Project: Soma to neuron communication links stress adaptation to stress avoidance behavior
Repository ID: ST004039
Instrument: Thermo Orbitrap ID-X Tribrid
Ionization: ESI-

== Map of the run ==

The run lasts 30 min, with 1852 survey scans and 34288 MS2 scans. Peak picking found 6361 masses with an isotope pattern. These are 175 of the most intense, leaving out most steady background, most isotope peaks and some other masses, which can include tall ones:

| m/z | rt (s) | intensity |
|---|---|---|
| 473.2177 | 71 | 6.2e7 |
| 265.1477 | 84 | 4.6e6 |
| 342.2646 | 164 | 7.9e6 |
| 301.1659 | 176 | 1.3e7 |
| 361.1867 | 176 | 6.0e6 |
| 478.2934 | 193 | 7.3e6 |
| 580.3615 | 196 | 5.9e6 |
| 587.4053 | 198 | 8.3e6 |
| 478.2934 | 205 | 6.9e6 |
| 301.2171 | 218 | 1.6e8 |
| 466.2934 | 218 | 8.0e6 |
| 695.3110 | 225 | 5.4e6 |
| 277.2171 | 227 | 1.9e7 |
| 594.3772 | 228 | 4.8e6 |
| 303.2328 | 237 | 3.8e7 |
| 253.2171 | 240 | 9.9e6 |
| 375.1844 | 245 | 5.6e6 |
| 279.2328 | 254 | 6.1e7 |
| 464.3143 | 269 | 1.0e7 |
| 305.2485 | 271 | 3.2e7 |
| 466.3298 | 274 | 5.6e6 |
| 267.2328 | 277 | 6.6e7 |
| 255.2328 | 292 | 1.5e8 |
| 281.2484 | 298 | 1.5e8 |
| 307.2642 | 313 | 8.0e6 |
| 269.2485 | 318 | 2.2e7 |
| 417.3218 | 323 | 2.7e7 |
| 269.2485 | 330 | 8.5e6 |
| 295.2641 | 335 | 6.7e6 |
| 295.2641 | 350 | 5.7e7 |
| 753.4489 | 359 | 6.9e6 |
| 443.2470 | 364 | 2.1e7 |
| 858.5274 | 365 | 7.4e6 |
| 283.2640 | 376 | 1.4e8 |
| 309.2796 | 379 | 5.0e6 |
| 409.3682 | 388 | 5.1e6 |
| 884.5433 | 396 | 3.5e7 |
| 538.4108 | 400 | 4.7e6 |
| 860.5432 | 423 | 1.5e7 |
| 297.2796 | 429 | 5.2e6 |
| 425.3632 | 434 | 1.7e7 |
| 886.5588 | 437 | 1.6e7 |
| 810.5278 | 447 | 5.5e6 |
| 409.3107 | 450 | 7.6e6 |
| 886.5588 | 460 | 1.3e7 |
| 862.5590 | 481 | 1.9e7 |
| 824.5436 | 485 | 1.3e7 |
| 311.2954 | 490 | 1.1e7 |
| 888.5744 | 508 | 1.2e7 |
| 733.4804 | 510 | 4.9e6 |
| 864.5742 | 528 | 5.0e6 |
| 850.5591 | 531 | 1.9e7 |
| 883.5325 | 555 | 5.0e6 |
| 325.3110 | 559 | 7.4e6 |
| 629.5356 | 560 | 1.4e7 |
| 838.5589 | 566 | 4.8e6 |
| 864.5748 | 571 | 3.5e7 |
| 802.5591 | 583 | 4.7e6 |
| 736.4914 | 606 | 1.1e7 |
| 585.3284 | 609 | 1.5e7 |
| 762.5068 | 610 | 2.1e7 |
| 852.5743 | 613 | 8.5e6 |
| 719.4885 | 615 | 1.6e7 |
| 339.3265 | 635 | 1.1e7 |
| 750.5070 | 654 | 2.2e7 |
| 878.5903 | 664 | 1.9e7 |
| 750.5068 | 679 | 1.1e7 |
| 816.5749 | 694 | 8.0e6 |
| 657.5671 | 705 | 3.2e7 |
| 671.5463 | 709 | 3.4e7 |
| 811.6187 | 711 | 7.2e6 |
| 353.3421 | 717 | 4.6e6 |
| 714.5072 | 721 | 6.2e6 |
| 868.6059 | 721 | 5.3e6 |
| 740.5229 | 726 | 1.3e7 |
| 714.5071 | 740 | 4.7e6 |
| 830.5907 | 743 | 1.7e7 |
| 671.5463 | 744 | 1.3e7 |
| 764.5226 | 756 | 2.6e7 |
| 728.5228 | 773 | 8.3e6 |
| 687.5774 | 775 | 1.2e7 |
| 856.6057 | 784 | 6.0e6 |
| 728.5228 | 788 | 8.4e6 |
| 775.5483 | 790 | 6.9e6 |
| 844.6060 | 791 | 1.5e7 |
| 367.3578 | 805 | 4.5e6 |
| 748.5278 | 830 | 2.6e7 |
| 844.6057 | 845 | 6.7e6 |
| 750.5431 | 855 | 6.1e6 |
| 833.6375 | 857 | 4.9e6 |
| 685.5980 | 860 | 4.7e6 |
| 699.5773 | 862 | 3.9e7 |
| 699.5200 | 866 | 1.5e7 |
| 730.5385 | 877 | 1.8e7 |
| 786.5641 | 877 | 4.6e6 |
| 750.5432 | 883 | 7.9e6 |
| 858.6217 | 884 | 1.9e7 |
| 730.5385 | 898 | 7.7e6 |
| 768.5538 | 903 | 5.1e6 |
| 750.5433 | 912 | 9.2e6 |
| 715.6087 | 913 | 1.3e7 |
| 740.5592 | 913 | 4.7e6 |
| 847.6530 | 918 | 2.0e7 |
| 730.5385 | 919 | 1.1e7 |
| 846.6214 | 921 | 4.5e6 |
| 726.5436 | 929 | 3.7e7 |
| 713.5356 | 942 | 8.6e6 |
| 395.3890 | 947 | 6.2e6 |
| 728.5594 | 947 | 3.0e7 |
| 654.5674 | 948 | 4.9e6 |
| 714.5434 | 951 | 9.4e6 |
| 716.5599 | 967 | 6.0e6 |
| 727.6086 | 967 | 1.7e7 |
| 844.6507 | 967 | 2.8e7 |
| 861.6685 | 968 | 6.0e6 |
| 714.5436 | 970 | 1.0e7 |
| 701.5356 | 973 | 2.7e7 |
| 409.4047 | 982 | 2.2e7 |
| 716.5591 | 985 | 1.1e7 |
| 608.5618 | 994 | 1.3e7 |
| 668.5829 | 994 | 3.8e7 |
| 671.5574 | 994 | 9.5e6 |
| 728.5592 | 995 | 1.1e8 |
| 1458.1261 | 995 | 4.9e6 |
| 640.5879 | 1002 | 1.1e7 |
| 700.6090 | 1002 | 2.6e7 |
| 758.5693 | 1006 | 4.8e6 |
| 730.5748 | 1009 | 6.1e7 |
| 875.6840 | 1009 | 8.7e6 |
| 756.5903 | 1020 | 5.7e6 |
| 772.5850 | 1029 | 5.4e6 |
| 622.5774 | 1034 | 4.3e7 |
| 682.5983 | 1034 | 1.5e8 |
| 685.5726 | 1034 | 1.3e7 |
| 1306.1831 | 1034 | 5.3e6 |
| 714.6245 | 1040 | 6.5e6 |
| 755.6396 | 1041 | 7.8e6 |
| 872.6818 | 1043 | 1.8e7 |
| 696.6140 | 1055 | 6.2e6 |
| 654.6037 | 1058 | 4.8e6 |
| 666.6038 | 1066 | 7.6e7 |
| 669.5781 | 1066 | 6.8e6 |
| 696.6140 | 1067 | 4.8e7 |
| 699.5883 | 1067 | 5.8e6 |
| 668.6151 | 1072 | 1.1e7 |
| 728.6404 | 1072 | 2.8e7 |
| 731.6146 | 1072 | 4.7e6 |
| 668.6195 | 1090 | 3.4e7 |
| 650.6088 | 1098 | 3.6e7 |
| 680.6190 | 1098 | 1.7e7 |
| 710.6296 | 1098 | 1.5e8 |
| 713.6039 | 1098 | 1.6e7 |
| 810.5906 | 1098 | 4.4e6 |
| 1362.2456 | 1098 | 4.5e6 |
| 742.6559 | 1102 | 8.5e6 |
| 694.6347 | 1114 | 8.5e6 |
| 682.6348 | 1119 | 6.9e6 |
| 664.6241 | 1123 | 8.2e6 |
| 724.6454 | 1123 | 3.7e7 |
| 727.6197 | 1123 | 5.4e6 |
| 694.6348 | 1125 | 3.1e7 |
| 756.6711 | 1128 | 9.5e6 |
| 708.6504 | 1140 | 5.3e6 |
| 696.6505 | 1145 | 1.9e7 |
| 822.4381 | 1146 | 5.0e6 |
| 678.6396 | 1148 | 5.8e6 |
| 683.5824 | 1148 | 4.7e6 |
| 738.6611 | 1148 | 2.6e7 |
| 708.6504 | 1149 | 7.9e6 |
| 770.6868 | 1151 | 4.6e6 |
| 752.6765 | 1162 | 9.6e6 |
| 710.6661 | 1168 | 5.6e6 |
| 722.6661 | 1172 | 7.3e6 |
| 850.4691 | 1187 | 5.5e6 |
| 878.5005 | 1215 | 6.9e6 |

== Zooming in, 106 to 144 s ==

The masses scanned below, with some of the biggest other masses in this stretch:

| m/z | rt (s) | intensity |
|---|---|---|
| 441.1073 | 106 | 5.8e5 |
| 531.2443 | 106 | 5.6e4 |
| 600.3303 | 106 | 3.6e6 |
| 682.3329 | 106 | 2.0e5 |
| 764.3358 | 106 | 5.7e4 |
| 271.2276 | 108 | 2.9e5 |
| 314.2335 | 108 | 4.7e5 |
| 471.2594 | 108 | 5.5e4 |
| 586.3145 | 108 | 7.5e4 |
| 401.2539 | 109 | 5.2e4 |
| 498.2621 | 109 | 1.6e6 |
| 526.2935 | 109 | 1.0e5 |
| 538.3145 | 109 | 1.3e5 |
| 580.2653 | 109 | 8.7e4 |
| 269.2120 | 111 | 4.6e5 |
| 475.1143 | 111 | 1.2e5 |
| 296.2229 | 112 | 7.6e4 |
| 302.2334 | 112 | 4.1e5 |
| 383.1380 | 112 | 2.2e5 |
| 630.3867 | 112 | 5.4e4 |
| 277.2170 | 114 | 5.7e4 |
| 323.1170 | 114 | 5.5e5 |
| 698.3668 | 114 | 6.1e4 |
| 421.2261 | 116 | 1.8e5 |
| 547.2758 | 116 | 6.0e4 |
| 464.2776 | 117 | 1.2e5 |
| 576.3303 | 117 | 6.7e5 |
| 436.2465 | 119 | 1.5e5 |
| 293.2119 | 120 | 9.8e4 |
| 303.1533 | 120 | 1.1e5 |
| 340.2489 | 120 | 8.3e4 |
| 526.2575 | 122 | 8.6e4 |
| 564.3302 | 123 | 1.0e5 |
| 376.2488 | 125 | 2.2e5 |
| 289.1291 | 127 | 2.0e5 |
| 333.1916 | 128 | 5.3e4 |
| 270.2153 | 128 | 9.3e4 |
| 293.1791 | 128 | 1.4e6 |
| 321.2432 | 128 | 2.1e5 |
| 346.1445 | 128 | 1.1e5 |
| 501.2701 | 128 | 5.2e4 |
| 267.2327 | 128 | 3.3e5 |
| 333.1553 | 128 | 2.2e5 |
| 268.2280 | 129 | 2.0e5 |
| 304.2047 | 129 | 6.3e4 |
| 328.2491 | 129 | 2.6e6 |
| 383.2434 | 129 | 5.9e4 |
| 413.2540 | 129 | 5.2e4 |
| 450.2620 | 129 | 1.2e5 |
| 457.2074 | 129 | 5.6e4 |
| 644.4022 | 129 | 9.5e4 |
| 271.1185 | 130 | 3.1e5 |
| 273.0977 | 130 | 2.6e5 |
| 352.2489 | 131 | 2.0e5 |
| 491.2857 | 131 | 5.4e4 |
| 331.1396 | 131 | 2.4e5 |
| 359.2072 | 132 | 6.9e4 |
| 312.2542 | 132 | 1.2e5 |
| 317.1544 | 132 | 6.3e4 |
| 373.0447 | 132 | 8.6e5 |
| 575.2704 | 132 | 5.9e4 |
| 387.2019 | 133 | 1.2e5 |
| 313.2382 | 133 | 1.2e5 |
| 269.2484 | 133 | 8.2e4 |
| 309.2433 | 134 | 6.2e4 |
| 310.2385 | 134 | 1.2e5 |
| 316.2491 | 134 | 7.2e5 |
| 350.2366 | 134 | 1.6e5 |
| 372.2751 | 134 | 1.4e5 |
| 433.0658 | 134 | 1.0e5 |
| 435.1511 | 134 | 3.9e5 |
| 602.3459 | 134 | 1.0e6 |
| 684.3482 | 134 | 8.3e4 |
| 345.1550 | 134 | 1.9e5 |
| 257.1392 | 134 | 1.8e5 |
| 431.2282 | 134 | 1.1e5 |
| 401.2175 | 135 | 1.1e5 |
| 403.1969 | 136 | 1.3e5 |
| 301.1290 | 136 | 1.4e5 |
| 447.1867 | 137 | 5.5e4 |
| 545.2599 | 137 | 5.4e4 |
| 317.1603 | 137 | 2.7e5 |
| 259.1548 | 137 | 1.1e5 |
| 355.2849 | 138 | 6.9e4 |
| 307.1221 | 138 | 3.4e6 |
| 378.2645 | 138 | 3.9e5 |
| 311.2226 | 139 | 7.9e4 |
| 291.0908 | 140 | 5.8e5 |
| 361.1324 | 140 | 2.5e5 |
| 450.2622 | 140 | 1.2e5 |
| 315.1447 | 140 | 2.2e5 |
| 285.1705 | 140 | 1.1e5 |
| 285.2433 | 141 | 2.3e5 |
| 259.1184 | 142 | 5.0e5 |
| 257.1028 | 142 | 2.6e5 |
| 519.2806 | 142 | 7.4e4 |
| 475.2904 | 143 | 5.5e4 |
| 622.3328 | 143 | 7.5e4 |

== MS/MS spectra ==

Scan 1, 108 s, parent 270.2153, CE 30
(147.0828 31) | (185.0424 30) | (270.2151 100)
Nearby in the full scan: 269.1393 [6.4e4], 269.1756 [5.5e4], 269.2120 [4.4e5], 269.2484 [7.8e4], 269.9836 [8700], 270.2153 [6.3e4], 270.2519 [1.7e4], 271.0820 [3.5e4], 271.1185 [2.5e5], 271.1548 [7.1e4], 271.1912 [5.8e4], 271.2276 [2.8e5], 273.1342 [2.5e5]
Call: Ion formula C16H29O3-; adduct and structure open. The selected precursor is its M+1 isotope peak.

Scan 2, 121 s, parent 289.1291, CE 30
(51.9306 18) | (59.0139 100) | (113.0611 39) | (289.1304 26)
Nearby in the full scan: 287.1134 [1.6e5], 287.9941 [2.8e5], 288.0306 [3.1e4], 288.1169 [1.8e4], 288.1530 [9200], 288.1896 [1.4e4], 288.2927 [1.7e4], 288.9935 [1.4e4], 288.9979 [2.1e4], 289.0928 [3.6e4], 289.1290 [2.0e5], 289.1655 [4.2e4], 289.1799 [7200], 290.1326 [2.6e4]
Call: Ion formula C13H21O7-; adduct and structure open.
Annotated peaks:
  m/z 289.1304 C13H21O7- precursor
  m/z 113.0611 C6H9O2-
  m/z 59.0139 C2H3O2-

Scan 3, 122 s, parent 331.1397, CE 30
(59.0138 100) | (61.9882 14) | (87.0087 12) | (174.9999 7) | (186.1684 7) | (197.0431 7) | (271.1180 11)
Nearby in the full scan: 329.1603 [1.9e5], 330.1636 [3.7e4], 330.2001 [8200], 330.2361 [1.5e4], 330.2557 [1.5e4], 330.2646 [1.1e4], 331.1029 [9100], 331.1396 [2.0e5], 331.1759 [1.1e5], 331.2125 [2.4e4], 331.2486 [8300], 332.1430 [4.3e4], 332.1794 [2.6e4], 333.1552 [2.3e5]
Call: Ion formula C15H23O8-; adduct and structure open.
Annotated peaks:
  m/z 271.1180 C13H19O6- (loss of C2H4O2)
  m/z 87.0087 C3H3O3-
  m/z 59.0138 C2H3O2-

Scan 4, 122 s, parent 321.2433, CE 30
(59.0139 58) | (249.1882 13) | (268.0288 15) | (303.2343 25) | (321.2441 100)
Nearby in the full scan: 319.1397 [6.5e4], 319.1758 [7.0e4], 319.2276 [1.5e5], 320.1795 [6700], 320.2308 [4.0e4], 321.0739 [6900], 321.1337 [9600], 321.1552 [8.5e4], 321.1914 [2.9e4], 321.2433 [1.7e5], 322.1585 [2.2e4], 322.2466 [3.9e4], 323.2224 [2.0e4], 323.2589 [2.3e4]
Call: Ion C20H33O3-, likely [M-H]- of C20H34O3; structure open.
Annotated peaks:
  m/z 321.2441 C20H33O3- precursor
  m/z 59.0139 C2H3O2-

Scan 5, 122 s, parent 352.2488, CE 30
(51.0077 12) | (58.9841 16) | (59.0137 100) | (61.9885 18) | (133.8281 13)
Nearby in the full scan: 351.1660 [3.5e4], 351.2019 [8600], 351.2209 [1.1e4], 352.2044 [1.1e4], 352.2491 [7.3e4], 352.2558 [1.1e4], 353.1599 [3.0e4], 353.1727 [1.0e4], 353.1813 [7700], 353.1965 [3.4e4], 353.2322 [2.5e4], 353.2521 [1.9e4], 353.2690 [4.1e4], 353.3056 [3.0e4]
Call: Ion formula C20H34NO4-; adduct and structure open.
Annotated peaks:
  m/z 59.0137 C2H3O2-

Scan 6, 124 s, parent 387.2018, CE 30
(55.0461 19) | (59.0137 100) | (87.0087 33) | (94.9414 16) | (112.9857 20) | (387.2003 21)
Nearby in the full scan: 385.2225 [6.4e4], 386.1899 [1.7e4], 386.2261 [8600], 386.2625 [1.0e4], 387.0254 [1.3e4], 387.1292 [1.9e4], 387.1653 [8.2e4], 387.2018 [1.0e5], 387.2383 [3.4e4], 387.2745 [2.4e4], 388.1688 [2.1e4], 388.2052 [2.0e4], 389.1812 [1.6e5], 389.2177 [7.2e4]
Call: Ion formula C19H31O8-; adduct and structure open.
Annotated peaks:
  m/z 387.2003 C19H31O8- precursor
  m/z 87.0087 C3H3O3-
  m/z 59.0137 C2H3O2-

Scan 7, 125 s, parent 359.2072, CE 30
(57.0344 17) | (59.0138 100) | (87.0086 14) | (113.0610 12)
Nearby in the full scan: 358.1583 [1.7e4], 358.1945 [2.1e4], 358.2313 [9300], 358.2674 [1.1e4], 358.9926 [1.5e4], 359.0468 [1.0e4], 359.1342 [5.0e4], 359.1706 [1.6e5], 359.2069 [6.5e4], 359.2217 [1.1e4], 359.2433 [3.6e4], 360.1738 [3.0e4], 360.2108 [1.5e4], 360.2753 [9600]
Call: Ion formula C18H31O7-; adduct and structure open.
Annotated peaks:
  m/z 113.0610 C6H9O2-
  m/z 87.0086 C3H3O3-
  m/z 59.0138 C2H3O2-
  m/z 57.0344 C3H5O-

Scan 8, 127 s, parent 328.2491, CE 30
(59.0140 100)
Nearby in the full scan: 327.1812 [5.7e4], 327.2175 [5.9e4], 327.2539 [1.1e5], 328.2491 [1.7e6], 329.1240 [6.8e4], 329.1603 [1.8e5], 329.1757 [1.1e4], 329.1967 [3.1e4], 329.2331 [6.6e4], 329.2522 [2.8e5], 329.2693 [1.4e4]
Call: Ion formula C18H34NO4-; adduct and structure open.
Annotated peaks:
  m/z 59.0140 C2H3O2-

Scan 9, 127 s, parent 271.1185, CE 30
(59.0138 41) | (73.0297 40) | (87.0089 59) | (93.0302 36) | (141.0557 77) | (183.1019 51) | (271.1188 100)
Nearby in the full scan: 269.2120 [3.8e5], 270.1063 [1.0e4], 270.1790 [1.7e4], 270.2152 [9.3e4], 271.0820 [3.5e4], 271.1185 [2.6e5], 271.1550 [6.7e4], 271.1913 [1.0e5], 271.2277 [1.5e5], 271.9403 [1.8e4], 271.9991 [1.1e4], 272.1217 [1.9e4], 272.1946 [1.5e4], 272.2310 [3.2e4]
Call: Ion formula C13H19O6-; adduct and structure open.
Annotated peaks:
  m/z 271.1188 C13H19O6- precursor
  m/z 183.1019 C10H15O3- (loss of C3H4O3)
  m/z 141.0557 C7H9O3-
  m/z 87.0089 C3H3O3-
  m/z 73.0297 C3H5O2-
  m/z 59.0138 C2H3O2-

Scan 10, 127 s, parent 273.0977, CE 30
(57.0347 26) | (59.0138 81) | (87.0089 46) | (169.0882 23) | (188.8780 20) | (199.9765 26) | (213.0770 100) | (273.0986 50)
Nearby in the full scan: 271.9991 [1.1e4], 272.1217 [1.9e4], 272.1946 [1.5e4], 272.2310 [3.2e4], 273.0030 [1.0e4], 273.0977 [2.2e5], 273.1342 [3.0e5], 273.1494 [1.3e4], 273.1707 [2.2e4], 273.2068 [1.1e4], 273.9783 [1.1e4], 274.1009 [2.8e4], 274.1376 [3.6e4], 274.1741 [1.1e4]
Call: Ion formula C12H17O7-; adduct and structure open.
Annotated peaks:
  m/z 273.0986 C12H17O7- precursor
  m/z 213.0770 C10H13O5- (loss of C2H4O2)
  m/z 87.0089 C3H3O3-
  m/z 59.0138 C2H3O2-
  m/z 57.0347 C3H5O-

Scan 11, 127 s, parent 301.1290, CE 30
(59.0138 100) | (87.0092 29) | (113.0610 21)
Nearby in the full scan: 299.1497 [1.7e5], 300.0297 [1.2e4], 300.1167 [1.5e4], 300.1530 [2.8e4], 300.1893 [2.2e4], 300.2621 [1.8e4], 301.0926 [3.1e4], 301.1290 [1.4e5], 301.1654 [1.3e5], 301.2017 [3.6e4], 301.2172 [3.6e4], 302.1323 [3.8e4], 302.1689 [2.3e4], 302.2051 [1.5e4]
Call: Ion formula C14H21O7-; adduct and structure open.
Annotated peaks:
  m/z 113.0610 C6H9O2-
  m/z 87.0092 C3H3O3-
  m/z 59.0138 C2H3O2-

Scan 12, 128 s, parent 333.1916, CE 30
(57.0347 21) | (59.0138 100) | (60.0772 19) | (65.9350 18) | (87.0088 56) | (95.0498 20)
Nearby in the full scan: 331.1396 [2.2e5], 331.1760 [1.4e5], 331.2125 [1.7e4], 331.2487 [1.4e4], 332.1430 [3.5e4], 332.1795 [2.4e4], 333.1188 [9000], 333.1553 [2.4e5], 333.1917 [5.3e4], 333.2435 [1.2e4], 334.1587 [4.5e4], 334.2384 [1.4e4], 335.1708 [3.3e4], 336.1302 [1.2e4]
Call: Ion formula C16H29O7-; adduct and structure open. A better scan would help confirm this. The spectrum may be mixed.
Annotated peaks:
  m/z 95.0498 C6H7O-
  m/z 87.0088 C3H3O3-
  m/z 59.0138 C2H3O2-
  m/z 57.0347 C3H5O-

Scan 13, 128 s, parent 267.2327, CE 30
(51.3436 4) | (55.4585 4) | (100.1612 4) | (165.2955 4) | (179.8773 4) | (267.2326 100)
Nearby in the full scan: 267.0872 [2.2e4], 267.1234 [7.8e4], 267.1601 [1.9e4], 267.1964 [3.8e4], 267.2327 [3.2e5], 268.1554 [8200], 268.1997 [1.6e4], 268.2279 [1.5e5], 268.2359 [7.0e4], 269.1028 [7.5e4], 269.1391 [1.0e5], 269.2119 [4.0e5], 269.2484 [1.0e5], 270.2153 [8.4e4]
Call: Best ion formula, uncertain: C17H31O2-. A better scan would help confirm this.

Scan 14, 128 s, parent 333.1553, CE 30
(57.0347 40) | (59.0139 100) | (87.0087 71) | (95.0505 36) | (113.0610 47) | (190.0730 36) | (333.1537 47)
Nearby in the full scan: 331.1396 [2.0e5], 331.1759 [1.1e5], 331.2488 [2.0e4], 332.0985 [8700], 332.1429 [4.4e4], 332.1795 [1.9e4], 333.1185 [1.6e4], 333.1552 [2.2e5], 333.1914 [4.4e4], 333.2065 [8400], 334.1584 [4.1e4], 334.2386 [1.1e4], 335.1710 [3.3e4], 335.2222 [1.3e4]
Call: Ion formula C15H25O8-; adduct and structure open.
Annotated peaks:
  m/z 333.1537 C15H25O8- precursor
  m/z 113.0610 C6H9O2-
  m/z 95.0505 C6H7O-
  m/z 87.0087 C3H3O3-
  m/z 59.0139 C2H3O2-
  m/z 57.0347 C3H5O-

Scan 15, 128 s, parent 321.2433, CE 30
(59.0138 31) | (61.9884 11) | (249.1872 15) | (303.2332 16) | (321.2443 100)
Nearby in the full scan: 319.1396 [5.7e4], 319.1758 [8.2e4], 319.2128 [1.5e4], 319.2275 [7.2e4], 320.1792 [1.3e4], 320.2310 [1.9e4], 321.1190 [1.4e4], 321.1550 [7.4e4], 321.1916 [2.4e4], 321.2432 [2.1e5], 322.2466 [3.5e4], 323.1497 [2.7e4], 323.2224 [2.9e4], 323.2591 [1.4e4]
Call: Ion formula C20H33O3-; adduct and structure open.
Annotated peaks:
  m/z 321.2443 C20H33O3- precursor
  m/z 303.2332 C20H31O2- (loss of H2O)
  m/z 59.0138 C2H3O2-

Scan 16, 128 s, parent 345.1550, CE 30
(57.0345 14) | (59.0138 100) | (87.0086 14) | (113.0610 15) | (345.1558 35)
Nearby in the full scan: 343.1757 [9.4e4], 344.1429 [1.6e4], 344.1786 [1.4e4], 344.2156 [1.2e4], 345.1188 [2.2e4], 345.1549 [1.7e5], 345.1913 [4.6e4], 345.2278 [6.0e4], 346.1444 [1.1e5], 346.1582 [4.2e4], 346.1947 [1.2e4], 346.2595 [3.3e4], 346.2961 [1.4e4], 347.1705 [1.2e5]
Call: Ion formula C16H25O8-; adduct and structure open.
Annotated peaks:
  m/z 345.1558 C16H25O8- precursor
  m/z 113.0610 C6H9O2-
  m/z 87.0086 C3H3O3-
  m/z 59.0138 C2H3O2-
  m/z 57.0345 C3H5O-

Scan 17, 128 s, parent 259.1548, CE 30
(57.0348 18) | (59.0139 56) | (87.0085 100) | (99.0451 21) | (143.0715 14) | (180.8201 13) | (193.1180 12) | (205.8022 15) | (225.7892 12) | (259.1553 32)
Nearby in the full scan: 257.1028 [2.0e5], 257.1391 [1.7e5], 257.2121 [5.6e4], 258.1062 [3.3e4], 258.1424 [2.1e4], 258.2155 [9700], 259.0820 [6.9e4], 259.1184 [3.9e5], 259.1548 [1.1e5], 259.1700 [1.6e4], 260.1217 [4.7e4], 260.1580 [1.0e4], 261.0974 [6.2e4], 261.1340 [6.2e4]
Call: Ion formula C13H23O5-; adduct and structure open.
Annotated peaks:
  m/z 259.1553 C13H23O5- precursor
  m/z 143.0715 C7H11O3-
  m/z 99.0451 C5H7O2-
  m/z 87.0085 C3H3O3-
  m/z 59.0139 C2H3O2-
  m/z 57.0348 C3H5O-

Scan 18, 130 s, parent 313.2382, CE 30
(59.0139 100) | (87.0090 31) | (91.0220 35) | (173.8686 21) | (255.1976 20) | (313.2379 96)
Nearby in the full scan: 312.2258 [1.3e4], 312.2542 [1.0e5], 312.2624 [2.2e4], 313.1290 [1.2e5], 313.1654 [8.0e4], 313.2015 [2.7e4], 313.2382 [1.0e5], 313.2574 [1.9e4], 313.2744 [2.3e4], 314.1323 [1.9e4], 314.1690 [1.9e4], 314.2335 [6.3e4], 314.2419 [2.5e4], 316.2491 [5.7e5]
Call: Ion formula C18H33O4-; adduct and structure open.
Annotated peaks:
  m/z 313.2379 C18H33O4- precursor
  m/z 87.0090 C3H3O3-
  m/z 59.0139 C2H3O2-

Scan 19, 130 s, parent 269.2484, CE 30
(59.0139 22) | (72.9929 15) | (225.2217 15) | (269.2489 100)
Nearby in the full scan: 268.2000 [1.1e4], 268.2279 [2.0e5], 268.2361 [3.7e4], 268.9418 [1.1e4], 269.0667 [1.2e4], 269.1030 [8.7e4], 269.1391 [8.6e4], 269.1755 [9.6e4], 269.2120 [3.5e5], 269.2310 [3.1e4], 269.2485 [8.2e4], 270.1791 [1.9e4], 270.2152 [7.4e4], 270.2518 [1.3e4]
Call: Ion formula C17H33O2-; adduct and structure open.
Annotated peaks:
  m/z 269.2489 C17H33O2- precursor
  m/z 225.2217 C15H29O- (loss of C2H4O)
  m/z 59.0139 C2H3O2-

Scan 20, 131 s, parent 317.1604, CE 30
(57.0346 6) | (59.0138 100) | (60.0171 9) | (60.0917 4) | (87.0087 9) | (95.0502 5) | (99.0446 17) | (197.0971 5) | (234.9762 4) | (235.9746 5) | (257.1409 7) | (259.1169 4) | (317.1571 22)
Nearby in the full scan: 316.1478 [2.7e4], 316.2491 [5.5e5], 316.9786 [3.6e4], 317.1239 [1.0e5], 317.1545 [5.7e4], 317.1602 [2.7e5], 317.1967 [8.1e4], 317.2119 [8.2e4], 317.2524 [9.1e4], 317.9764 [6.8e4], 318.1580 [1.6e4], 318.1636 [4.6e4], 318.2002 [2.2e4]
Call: Ion formula C15H25O7-; adduct and structure open.
Annotated peaks:
  m/z 317.1571 C15H25O7- precursor
  m/z 197.0971 C14H13O-
  m/z 99.0446 C5H7O2-
  m/z 95.0502 C6H7O-
  m/z 87.0087 C3H3O3-
  m/z 59.0138 C2H3O2-
  m/z 57.0346 C3H5O-

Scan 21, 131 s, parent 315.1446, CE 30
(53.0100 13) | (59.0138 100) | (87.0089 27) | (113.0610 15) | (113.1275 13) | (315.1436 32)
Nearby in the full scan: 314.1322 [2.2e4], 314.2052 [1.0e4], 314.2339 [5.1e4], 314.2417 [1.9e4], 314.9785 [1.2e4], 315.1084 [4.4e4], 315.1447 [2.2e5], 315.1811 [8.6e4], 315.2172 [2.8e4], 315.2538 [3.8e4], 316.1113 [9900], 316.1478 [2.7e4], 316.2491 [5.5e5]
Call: Best ion formula, uncertain: C15H23O7-.
Annotated peaks:
  m/z 315.1436 C15H23O7- precursor
  m/z 113.0610 C6H9O2-
  m/z 87.0089 C3H3O3-
  m/z 59.0138 C2H3O2-

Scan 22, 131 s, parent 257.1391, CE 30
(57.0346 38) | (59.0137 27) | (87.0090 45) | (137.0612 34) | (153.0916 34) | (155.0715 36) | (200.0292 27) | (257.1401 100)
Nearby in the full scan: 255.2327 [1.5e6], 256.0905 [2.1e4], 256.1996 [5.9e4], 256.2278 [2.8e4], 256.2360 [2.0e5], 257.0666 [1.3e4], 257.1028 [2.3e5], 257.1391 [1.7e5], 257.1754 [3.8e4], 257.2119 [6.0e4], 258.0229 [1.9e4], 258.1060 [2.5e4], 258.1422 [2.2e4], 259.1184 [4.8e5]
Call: Ion formula C13H21O5-; adduct and structure open.
Annotated peaks:
  m/z 257.1401 C13H21O5- precursor
  m/z 155.0715 C8H11O3-
  m/z 153.0916 C9H13O2-
  m/z 137.0612 C8H9O2-
  m/z 87.0090 C3H3O3-
  m/z 59.0137 C2H3O2-
  m/z 57.0346 C3H5O-

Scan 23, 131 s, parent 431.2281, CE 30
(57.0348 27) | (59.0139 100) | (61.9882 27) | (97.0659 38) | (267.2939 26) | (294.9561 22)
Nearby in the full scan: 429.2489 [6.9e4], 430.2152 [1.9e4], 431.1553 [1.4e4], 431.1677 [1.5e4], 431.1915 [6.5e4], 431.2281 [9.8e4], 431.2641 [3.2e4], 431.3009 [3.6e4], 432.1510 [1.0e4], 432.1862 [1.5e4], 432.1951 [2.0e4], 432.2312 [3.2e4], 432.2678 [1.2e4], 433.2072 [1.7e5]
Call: Ion formula C21H35O9-; adduct and structure open.
Annotated peaks:
  m/z 97.0659 C6H9O-
  m/z 59.0139 C2H3O2-
  m/z 57.0348 C3H5O-

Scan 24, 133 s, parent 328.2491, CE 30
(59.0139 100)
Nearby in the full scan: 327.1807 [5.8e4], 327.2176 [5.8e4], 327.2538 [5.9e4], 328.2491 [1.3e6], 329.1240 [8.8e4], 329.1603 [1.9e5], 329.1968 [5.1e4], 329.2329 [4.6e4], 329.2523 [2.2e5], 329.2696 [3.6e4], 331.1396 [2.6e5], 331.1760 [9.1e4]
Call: Ion formula C18H34NO4-; adduct and structure open.
Annotated peaks:
  m/z 59.0139 C2H3O2-

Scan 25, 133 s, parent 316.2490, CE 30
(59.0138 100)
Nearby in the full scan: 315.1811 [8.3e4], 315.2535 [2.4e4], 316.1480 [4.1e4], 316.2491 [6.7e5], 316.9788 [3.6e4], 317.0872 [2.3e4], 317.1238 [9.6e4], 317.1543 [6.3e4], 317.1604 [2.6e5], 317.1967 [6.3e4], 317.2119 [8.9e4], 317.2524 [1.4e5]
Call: Best ion formula, uncertain: C17H34NO4-.
Annotated peaks:
  m/z 59.0138 C2H3O2-

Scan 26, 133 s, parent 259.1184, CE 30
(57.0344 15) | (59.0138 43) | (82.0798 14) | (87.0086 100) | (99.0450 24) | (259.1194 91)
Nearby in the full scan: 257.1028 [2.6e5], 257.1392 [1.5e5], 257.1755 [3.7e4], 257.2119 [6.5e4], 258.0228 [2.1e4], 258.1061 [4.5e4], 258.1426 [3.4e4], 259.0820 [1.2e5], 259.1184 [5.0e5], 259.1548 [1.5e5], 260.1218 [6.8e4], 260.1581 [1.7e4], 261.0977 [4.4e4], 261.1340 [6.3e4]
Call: Ion formula C12H19O6-; adduct and structure open.
Annotated peaks:
  m/z 259.1194 C12H19O6- precursor
  m/z 99.0450 C5H7O2-
  m/z 87.0086 C3H3O3-
  m/z 59.0138 C2H3O2-
  m/z 57.0344 C3H5O-

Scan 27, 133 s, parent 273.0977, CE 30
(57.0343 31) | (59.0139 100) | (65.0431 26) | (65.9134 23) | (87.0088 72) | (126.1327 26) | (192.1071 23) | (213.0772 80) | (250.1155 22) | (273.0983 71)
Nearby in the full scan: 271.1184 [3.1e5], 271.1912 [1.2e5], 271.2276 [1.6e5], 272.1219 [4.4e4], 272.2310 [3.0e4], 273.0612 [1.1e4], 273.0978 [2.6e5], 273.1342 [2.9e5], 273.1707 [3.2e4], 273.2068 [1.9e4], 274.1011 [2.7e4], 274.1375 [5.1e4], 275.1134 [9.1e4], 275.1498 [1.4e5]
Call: Ion formula C12H17O7-; adduct and structure open.
Annotated peaks:
  m/z 273.0983 C12H17O7- precursor
  m/z 213.0772 C10H13O5- (loss of C2H4O2)
  m/z 87.0088 C3H3O3-
  m/z 59.0139 C2H3O2-
  m/z 57.0343 C3H5O-

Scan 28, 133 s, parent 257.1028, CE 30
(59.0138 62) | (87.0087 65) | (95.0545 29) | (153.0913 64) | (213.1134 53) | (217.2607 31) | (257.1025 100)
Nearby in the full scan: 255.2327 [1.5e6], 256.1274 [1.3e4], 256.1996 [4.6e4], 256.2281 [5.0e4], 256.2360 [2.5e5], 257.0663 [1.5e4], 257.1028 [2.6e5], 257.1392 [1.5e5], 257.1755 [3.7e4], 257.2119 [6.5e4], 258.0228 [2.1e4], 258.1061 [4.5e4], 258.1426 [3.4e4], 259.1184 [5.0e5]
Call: Ion formula C12H17O6-; adduct and structure open.
Annotated peaks:
  m/z 257.1025 C12H17O6- precursor
  m/z 213.1134 C11H17O4- (loss of CO2)
  m/z 153.0913 C9H13O2-
  m/z 87.0087 C3H3O3-
  m/z 59.0138 C2H3O2-

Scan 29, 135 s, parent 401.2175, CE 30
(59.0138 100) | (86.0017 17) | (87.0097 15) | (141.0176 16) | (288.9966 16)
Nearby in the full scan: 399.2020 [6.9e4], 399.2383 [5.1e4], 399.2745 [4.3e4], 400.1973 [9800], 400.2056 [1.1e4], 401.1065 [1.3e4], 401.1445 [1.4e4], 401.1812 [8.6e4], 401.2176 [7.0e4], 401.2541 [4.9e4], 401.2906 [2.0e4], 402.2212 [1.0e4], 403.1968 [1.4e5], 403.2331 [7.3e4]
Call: Ion formula C20H33O8-; adduct and structure open.
Annotated peaks:
  m/z 87.0097 C3H3O3-
  m/z 59.0138 C2H3O2-

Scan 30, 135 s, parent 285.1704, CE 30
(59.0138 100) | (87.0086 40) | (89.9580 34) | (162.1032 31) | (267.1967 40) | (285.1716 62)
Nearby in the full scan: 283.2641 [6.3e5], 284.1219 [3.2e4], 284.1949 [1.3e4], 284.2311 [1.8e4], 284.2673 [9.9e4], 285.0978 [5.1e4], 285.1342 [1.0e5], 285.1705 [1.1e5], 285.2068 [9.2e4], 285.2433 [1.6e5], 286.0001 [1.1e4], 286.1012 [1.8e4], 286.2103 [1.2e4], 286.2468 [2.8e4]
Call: Ion formula C15H25O5-; adduct and structure open.
Annotated peaks:
  m/z 285.1716 C15H25O5- precursor
  m/z 87.0086 C3H3O3-
  m/z 59.0138 C2H3O2-

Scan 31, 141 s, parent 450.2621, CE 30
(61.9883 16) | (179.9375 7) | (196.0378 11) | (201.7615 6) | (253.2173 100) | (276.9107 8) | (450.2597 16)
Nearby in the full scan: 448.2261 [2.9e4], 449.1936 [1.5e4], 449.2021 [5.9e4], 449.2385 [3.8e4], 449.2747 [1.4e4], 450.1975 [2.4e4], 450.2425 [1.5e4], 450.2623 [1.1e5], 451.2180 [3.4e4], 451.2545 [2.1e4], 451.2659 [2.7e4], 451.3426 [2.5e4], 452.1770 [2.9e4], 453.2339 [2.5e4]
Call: lysophosphatidylethanolamine; LPE 16:1; C21H42NO7P; [M-H]-.
Annotated peaks:
  m/z 450.2597 C21H41NO7P- precursor
  m/z 253.2173 C16H29O2-
  m/z 196.0378 C5H11NO5P-

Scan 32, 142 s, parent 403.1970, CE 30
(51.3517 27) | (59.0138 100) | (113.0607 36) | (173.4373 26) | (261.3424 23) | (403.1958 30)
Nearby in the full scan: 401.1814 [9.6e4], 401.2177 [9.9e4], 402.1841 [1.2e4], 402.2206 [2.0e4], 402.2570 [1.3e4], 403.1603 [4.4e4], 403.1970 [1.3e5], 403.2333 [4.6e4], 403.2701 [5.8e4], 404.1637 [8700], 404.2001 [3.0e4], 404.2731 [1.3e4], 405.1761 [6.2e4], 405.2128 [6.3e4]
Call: Best ion formula, uncertain: C19H31O9-. The spectrum may be mixed.
Annotated peaks:
  m/z 403.1958 C19H31O9- precursor
  m/z 113.0607 C6H9O2-
  m/z 59.0138 C2H3O2-

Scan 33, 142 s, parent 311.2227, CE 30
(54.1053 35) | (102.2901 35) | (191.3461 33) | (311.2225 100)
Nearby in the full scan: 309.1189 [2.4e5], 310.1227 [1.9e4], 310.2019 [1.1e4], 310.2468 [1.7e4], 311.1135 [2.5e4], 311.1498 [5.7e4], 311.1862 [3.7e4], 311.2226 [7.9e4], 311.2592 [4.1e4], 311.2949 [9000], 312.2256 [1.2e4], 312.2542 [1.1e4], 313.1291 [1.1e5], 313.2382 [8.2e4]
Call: Ion formula C18H31O4-; adduct and structure open. A better scan would help confirm this. The spectrum may be mixed.

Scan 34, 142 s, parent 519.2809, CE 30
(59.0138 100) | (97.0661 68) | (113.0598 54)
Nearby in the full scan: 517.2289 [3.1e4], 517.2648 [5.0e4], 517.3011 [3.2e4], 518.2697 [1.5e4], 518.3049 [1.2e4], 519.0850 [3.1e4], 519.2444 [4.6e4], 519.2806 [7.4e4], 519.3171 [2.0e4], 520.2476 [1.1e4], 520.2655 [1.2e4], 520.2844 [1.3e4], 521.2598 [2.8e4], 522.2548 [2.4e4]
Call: Best ion formula, uncertain: C25H43O11-. Another ion of the same compound would help confirm this. The spectrum may be mixed.
Annotated peaks:
  m/z 113.0598 C6H9O2-
  m/z 97.0661 C6H9O-
  m/z 59.0138 C2H3O2-

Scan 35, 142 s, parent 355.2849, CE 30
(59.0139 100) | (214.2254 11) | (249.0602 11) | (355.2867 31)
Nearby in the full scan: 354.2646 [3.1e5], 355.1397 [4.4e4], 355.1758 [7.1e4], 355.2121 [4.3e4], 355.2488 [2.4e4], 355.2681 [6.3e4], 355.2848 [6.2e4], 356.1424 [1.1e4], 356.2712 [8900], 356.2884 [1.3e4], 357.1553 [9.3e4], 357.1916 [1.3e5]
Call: Ion formula C21H39O4-; adduct and structure open.
Annotated peaks:
  m/z 355.2867 C21H39O4- precursor
  m/z 59.0139 C2H3O2-

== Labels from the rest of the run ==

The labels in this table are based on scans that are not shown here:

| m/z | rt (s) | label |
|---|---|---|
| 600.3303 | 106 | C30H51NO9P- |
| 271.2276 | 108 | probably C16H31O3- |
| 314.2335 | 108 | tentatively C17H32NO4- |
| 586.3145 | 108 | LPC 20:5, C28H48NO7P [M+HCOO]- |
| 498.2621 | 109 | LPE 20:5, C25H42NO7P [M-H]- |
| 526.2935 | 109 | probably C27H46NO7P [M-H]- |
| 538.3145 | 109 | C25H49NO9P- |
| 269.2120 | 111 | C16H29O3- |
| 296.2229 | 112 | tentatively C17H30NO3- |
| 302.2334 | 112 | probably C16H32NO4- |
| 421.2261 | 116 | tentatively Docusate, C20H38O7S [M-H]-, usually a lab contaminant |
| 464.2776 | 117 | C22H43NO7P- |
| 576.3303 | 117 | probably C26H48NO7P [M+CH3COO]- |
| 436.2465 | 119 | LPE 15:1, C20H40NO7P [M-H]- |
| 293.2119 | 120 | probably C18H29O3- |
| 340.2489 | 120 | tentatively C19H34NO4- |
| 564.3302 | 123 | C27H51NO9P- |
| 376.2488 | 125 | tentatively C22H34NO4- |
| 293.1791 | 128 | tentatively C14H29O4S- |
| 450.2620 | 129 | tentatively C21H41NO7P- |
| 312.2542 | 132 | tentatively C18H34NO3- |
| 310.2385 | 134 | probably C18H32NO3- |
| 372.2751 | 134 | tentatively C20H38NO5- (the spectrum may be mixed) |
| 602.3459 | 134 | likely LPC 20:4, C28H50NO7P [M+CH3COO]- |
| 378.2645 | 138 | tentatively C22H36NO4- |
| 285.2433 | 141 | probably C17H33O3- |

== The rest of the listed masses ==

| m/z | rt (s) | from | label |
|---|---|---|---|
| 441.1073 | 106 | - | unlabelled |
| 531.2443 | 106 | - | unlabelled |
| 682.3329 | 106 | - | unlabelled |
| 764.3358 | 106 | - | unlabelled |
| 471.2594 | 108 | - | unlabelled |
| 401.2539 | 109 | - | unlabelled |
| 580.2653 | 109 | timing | probably [M-H+CH3COONa]- of the molecule that gives 498.2621 (LPE 20:5) |
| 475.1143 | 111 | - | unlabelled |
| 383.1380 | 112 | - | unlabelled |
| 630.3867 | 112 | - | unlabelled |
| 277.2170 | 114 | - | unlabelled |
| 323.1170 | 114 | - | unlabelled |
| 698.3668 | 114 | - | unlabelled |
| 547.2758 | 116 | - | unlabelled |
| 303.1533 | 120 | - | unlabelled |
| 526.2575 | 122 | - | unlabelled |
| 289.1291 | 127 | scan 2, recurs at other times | C13H21O7- (perhaps background, or a peak's tail) |
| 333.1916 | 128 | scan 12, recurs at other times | probably C16H29O7- (the spectrum may be mixed) (perhaps background, or a peak's tail) |
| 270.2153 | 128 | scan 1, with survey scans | probably an isotope peak of 269.2120 |
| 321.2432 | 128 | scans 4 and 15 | probably C20H34O3 [M-H]- |
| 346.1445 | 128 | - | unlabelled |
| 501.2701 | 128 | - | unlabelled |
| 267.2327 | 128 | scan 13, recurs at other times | tentatively C17H31O2- (perhaps background, or a peak's tail) |
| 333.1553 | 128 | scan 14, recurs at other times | C15H25O8- (perhaps background, or a peak's tail) |
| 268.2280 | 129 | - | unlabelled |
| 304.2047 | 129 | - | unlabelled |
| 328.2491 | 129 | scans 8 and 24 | C18H34NO4- |
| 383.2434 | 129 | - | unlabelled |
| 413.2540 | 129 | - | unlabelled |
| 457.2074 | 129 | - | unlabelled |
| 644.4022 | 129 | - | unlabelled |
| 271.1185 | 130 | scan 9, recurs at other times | C13H19O6- (perhaps background, or a peak's tail) |
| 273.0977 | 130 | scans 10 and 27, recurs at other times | C12H17O7- (perhaps background, or a peak's tail) |
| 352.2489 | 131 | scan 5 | C20H34NO4- |
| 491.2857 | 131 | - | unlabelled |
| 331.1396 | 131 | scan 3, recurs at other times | C15H23O8- (perhaps background, or a peak's tail) |
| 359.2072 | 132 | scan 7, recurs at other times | C18H31O7- (perhaps background, or a peak's tail) |
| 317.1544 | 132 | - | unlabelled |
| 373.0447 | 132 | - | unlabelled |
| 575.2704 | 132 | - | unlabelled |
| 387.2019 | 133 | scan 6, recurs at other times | C19H31O8- (perhaps background, or a peak's tail) |
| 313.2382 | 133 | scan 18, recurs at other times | C18H33O4- (perhaps background, or a peak's tail) |
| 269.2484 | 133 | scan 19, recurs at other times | C17H33O2- (perhaps background, or a peak's tail) |
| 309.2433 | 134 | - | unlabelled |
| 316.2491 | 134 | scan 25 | tentatively C17H34NO4- |
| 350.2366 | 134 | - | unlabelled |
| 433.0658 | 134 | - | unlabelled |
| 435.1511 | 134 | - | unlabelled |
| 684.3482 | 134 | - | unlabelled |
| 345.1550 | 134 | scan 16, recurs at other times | C16H25O8- (perhaps background, or a peak's tail) |
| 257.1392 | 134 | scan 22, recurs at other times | C13H21O5- (perhaps background, or a peak's tail) |
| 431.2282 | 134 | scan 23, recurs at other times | C21H35O9- (perhaps background, or a peak's tail) |
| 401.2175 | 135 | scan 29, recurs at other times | C20H33O8- (perhaps background, or a peak's tail) |
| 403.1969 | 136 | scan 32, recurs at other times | tentatively C19H31O9- (the spectrum may be mixed) (perhaps background, or a peak's tail) |
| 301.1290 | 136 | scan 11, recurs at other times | C14H21O7- (perhaps background, or a peak's tail) |
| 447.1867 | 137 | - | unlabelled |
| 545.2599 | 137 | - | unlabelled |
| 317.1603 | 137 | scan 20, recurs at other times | C15H25O7- (perhaps background, or a peak's tail) |
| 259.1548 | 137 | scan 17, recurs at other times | C13H23O5- (perhaps background, or a peak's tail) |
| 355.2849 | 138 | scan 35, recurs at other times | C21H39O4- (perhaps background, or a peak's tail) |
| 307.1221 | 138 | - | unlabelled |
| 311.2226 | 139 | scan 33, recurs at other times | probably C18H31O4- (the spectrum may be mixed) (perhaps background, or a peak's tail) |
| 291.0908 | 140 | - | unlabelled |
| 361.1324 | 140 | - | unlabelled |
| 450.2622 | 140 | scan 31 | LPE 16:1, C21H42NO7P [M-H]- |
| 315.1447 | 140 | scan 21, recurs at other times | tentatively C15H23O7- (perhaps background, or a peak's tail) |
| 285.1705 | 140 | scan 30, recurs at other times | C15H25O5- (perhaps background, or a peak's tail) |
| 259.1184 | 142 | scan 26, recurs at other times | C12H19O6- (perhaps background, or a peak's tail) |
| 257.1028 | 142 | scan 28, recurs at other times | C12H17O6- (perhaps background, or a peak's tail) |
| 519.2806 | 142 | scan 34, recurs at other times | tentatively C25H43O11- (the spectrum may be mixed) (perhaps background, or a peak's tail) |
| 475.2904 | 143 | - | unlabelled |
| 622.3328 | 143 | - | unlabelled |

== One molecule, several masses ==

- At 109 s, 2 masses probably come from one molecule, LPE 20:5 (C25H42NO7P): 498.2621 [M-H]- and 580.2653 [M-H+CH3COONa]-.